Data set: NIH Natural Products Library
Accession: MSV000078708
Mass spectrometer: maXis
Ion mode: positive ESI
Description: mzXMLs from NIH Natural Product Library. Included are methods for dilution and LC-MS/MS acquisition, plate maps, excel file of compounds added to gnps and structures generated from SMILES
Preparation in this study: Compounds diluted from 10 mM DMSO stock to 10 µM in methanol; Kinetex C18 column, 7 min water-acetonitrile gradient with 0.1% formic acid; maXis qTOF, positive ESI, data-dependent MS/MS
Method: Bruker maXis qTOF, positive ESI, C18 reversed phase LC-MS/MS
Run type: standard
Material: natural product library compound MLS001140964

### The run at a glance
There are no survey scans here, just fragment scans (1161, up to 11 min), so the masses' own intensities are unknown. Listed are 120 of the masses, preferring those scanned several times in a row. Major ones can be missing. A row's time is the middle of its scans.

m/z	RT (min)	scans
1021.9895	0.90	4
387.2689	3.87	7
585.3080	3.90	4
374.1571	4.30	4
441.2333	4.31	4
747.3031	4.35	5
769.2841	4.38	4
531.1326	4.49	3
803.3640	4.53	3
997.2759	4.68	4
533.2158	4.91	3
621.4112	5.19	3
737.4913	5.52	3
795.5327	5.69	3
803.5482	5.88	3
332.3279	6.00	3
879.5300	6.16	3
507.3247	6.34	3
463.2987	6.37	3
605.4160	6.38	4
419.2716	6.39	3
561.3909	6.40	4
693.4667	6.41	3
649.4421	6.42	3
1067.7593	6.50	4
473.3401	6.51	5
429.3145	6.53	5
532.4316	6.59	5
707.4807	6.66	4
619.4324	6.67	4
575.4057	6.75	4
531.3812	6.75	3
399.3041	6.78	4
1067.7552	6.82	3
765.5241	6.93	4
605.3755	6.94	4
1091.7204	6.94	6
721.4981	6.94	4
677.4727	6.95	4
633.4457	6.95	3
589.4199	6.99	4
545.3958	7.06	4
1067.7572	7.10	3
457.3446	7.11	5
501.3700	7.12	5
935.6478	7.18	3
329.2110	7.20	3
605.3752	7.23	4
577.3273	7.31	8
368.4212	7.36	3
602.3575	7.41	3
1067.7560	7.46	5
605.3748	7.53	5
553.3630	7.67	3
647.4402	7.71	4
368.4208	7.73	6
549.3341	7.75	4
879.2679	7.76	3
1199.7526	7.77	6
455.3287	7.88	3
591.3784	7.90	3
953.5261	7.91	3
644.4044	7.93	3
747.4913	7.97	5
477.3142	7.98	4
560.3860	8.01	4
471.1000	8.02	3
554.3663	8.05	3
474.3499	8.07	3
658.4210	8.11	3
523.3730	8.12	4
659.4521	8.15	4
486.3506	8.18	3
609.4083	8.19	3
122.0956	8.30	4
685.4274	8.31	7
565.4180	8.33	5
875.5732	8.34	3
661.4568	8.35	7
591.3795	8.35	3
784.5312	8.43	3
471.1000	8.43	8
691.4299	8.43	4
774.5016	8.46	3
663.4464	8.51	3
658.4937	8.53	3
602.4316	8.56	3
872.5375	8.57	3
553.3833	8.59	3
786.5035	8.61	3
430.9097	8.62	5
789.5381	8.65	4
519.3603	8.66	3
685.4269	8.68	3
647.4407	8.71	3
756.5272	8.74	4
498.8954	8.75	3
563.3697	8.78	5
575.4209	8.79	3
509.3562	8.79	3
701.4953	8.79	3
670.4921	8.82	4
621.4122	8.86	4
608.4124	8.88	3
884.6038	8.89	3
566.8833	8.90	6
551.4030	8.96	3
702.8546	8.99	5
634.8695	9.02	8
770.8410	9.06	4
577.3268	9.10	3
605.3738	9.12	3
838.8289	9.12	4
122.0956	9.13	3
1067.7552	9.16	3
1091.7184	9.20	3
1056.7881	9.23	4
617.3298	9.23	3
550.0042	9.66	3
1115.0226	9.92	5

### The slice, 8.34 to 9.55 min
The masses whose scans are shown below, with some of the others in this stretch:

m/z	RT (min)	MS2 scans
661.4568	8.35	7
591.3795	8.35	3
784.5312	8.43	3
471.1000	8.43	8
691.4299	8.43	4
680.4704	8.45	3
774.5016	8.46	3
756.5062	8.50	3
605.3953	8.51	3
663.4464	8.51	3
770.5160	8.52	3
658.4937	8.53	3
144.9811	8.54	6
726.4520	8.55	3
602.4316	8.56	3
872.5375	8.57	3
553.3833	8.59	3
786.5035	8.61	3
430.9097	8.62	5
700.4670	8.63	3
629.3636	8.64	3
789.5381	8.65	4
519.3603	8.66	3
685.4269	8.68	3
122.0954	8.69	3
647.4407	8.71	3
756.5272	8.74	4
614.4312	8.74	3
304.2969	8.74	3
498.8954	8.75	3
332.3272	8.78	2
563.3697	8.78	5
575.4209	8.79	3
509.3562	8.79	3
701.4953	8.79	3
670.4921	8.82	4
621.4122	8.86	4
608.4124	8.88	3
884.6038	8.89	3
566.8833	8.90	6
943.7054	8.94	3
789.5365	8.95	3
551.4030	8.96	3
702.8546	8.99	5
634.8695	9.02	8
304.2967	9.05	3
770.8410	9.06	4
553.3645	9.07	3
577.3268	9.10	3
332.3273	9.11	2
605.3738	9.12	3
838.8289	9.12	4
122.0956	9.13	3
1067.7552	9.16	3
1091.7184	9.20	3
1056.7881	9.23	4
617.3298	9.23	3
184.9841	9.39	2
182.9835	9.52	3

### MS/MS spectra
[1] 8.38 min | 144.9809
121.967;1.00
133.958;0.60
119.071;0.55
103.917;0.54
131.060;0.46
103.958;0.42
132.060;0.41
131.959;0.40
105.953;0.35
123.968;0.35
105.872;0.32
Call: Likely inorganic or metal-containing ion. This scan alone may not settle the call. Confidence 0.78.

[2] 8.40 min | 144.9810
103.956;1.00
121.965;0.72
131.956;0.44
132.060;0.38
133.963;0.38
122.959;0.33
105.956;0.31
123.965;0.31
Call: Likely inorganic or metal-containing ion. Confidence 0.80.

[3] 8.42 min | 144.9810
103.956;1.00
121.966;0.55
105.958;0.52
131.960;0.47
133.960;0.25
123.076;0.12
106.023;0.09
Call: Likely inorganic or metal-containing ion. Confidence 0.80.

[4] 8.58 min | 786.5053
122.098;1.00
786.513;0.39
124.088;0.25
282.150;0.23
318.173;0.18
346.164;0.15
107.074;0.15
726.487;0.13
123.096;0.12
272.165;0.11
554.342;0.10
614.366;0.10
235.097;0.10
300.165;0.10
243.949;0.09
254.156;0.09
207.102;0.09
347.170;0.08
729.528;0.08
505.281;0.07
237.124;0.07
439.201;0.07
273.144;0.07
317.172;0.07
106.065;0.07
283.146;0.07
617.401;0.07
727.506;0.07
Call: Mass differences fit C2H4O2 to 726.487. Low-mass fragments fit 122.098 C8H12N+.

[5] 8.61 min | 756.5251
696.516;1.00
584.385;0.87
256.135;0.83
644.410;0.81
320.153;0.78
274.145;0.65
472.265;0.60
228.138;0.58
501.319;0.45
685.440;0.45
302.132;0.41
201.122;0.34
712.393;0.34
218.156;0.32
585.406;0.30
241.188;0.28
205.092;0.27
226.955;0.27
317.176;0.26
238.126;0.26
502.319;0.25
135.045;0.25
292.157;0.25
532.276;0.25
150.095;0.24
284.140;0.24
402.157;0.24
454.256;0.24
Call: Tentative formulas, best first: C41H74NO11+, score 0.24.

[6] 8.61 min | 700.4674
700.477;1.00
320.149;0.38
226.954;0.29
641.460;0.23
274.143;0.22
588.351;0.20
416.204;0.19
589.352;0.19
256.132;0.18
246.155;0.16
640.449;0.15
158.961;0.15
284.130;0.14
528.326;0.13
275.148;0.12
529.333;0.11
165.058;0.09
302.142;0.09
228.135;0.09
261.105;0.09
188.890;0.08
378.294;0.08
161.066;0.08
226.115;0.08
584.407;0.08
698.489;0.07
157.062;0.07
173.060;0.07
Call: Mass differences fit C2H4O2 to 640.449.

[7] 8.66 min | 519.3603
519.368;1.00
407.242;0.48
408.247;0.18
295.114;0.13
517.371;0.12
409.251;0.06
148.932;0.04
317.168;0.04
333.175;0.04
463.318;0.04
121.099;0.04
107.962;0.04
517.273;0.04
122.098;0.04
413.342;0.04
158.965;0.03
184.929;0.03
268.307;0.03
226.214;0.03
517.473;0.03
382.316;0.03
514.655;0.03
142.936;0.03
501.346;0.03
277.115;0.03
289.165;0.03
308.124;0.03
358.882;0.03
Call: Low-mass fragments fit 122.098 C8H12N+. Tentative formulas, best first: C26H51N2O8+, score 0.11; C30H51N2O3S+, score 0.08.

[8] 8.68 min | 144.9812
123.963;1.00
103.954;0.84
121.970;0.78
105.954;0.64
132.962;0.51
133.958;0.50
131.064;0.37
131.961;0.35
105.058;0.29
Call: Likely inorganic or metal-containing ion. Confidence 0.80.

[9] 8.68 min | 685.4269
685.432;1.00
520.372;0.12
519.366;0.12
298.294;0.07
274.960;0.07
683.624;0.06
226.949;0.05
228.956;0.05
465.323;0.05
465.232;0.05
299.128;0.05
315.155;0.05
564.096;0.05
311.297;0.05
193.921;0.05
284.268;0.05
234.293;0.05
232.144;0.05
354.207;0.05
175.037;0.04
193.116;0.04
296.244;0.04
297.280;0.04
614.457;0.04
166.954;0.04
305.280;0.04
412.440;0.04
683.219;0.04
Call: Ion formula probably C42H63NaO4P+. Another ion of the same compound would help confirm this.

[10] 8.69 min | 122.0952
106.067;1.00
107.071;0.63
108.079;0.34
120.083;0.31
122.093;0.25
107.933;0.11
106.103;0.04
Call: Ion formula C8H12N+; adduct and structure open. This scan alone may not settle the call.

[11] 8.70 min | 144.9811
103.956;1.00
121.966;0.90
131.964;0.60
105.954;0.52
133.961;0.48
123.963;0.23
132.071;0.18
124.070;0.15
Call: Likely inorganic or metal-containing ion. Confidence 0.80.

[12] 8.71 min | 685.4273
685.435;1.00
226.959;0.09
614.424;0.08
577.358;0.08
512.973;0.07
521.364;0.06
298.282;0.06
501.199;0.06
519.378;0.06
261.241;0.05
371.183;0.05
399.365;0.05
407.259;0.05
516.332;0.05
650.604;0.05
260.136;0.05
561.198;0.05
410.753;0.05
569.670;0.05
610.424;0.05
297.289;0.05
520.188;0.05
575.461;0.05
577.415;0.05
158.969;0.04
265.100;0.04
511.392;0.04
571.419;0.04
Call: Ion formula probably C42H63NaO4P+. Another ion of the same compound would help confirm this.

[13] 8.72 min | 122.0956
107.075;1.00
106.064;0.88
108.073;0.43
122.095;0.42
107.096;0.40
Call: Tentatively N,N-Dimethylaniline, CN(C)c1ccccc1 (C8H11N, [M+H]+). Confidence 0.66.
Ranked candidates for C8H11N [M+H]+:
  N,N-Dimethylaniline, CN(C)c1ccccc1 0.66
  other 0.34
Annotated peaks:
  106.064 = C7H8N+ loss of CH4
  122.095 = C8H12N+ precursor

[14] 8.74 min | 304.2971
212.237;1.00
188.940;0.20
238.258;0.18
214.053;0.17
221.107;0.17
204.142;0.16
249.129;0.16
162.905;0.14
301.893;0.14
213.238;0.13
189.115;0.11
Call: Ion formula C21H38N+; adduct and structure open. This scan alone may not settle the call.

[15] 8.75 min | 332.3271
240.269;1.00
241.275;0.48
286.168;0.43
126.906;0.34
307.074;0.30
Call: Tentatively Benzyl-dimethyl-tetradecylammonium, CCCCCCCCCCCCCC[N+](C)(C)Cc1ccccc1 or a related isomer (C23H42N, [M]+). Confidence 0.56. Class: Benzene and substituted derivatives. This scan alone may not settle the call.
Annotated peaks:
  240.269 = C16H34N+ loss of C7H8

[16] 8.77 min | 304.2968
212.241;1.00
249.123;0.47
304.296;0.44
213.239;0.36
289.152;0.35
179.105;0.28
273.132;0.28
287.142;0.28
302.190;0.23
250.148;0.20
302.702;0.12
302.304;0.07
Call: Ion formula probably C21H38N+. This scan alone may not settle the call. Some main peaks are unassigned, so the spectrum may be mixed.

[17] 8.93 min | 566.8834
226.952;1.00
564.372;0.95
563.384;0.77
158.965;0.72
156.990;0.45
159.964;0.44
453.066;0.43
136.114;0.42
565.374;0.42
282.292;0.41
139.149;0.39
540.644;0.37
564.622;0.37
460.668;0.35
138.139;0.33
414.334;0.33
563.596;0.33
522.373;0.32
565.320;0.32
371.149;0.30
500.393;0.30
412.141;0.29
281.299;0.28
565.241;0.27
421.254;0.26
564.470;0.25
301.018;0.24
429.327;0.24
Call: Low-mass fragments fit 139.149 C10H19+, 136.114 C9H14N+.

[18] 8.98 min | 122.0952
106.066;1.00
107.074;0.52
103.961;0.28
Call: C8H12N+; most likely C8H11N as [M+H]+. No structure assigned. Confidence 0.96.
Ranked candidates for C8H11N [M+H]+:
  N,N-Dimethylaniline, CN(C)c1ccccc1 0.35
  2,4,6-Trimethylpyridine, Cc1cc(C)nc(C)c1 0.11
  other 0.54
Annotated peaks:
  106.066 = C7H8N+ loss of CH4

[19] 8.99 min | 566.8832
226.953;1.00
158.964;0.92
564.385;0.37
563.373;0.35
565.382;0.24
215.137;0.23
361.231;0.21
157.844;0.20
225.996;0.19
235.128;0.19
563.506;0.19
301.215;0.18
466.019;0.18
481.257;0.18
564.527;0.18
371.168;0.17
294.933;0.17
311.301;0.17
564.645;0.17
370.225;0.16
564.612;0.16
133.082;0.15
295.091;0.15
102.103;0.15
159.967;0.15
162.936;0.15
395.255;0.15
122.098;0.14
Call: Low-mass fragments fit 122.098 C8H12N+, 102.103 C4H12N3+.

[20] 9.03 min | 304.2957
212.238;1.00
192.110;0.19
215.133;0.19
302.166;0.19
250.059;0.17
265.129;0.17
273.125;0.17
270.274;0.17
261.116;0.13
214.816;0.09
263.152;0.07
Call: Ion formula probably C21H38N+. This scan alone may not settle the call.

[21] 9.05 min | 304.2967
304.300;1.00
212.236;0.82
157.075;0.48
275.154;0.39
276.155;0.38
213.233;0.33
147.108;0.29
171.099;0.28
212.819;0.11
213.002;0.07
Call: Ion formula C21H38N+; adduct and structure open. This scan alone may not settle the call. Some main peaks are unassigned, so the spectrum may be mixed.

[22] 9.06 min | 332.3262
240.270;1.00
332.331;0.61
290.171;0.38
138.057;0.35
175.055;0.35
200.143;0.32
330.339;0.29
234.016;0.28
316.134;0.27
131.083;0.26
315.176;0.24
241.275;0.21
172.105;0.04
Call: Ion formula probably C23H42N+. This scan alone may not settle the call.

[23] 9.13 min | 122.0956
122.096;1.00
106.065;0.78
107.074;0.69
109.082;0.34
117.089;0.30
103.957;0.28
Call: C8H12N+; most likely C8H11N as [M+H]+. No structure assigned. Confidence 0.83.
Ranked candidates for C8H11N [M+H]+:
  N,N-Dimethylaniline, CN(C)c1ccccc1 0.34
  5-Ethyl-2-methylpyridine, CCc1ccc(C)nc1 0.03
  2-propan-2-ylpyridine, CC(C)c1ccccn1 0.03
  other 0.60
Annotated peaks:
  106.065 = C7H8N+ loss of CH4
  122.096 = C8H12N+ precursor

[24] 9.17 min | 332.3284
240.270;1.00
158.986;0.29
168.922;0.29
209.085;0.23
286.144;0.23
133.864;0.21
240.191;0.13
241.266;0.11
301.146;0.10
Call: Tentatively Benzyl-dimethyl-tetradecylammonium, CCCCCCCCCCCCCC[N+](C)(C)Cc1ccccc1 or a related isomer (C23H42N, [M]+).

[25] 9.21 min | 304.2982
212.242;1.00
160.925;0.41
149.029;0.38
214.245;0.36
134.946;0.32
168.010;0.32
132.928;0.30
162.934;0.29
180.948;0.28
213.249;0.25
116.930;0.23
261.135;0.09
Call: Ion formula C21H38N+; adduct and structure open. This scan alone may not settle the call. Some main peaks are unassigned, so the spectrum may be mixed.

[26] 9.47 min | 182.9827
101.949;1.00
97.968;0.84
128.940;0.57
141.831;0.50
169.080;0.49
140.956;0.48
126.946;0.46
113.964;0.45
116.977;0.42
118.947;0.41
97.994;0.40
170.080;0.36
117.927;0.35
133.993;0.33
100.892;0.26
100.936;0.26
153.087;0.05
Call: Likely inorganic or metal-containing ion. This scan alone may not settle the call. Confidence 0.75.

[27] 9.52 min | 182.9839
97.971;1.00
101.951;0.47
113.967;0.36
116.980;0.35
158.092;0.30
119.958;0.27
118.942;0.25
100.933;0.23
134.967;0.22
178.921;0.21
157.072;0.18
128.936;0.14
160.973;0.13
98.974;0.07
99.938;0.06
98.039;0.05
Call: Likely inorganic or metal-containing ion. This scan alone may not settle the call. Confidence 0.77.

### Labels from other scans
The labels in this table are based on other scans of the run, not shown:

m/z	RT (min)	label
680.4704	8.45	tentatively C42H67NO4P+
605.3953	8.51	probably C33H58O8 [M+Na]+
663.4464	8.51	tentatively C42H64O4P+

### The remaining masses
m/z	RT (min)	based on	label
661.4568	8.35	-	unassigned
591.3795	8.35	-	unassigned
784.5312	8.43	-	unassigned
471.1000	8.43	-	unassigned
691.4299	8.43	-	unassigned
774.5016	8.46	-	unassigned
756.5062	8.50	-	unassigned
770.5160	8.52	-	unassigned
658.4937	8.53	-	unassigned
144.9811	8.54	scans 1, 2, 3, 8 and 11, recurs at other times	probably an inorganic or metal-containing ion (perhaps background, or a peak's tail)
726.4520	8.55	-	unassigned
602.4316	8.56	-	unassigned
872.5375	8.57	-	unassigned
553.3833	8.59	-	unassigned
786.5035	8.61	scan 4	unassigned
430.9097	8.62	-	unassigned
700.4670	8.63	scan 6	unassigned
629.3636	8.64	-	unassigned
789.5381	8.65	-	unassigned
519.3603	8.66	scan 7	unassigned
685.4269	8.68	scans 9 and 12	tentatively C42H63NaO4P+
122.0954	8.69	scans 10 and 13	tentatively N,N-Dimethylaniline, C8H11N [M+H]+, usually a lab contaminant
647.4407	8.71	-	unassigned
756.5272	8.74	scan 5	unassigned
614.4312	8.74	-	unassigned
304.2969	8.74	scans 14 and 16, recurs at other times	probably C21H38N+ (perhaps background, or a peak's tail)
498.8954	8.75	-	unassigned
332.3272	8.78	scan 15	tentatively Benzyl-dimethyl-tetradecylammonium or an isomer, C23H42N [M]+, usually a lab contaminant
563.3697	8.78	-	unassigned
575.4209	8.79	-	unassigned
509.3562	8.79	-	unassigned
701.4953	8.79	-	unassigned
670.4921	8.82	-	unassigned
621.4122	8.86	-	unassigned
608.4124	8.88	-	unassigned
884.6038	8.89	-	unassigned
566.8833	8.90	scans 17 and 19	unassigned
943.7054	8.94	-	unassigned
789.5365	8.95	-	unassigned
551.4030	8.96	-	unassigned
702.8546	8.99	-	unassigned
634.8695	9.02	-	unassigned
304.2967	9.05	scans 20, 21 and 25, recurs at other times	tentatively C21H38N+ (perhaps background, or a peak's tail)
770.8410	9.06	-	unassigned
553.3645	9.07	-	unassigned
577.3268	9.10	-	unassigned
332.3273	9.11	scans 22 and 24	tentatively Benzyl-dimethyl-tetradecylammonium or an isomer, C23H42N [M]+, usually a lab contaminant
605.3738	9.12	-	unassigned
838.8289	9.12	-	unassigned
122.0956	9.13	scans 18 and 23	probably C8H11N [M+H]+
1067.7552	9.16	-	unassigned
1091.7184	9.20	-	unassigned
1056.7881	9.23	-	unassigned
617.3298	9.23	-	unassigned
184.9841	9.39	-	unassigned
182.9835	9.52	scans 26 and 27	probably an inorganic or metal-containing ion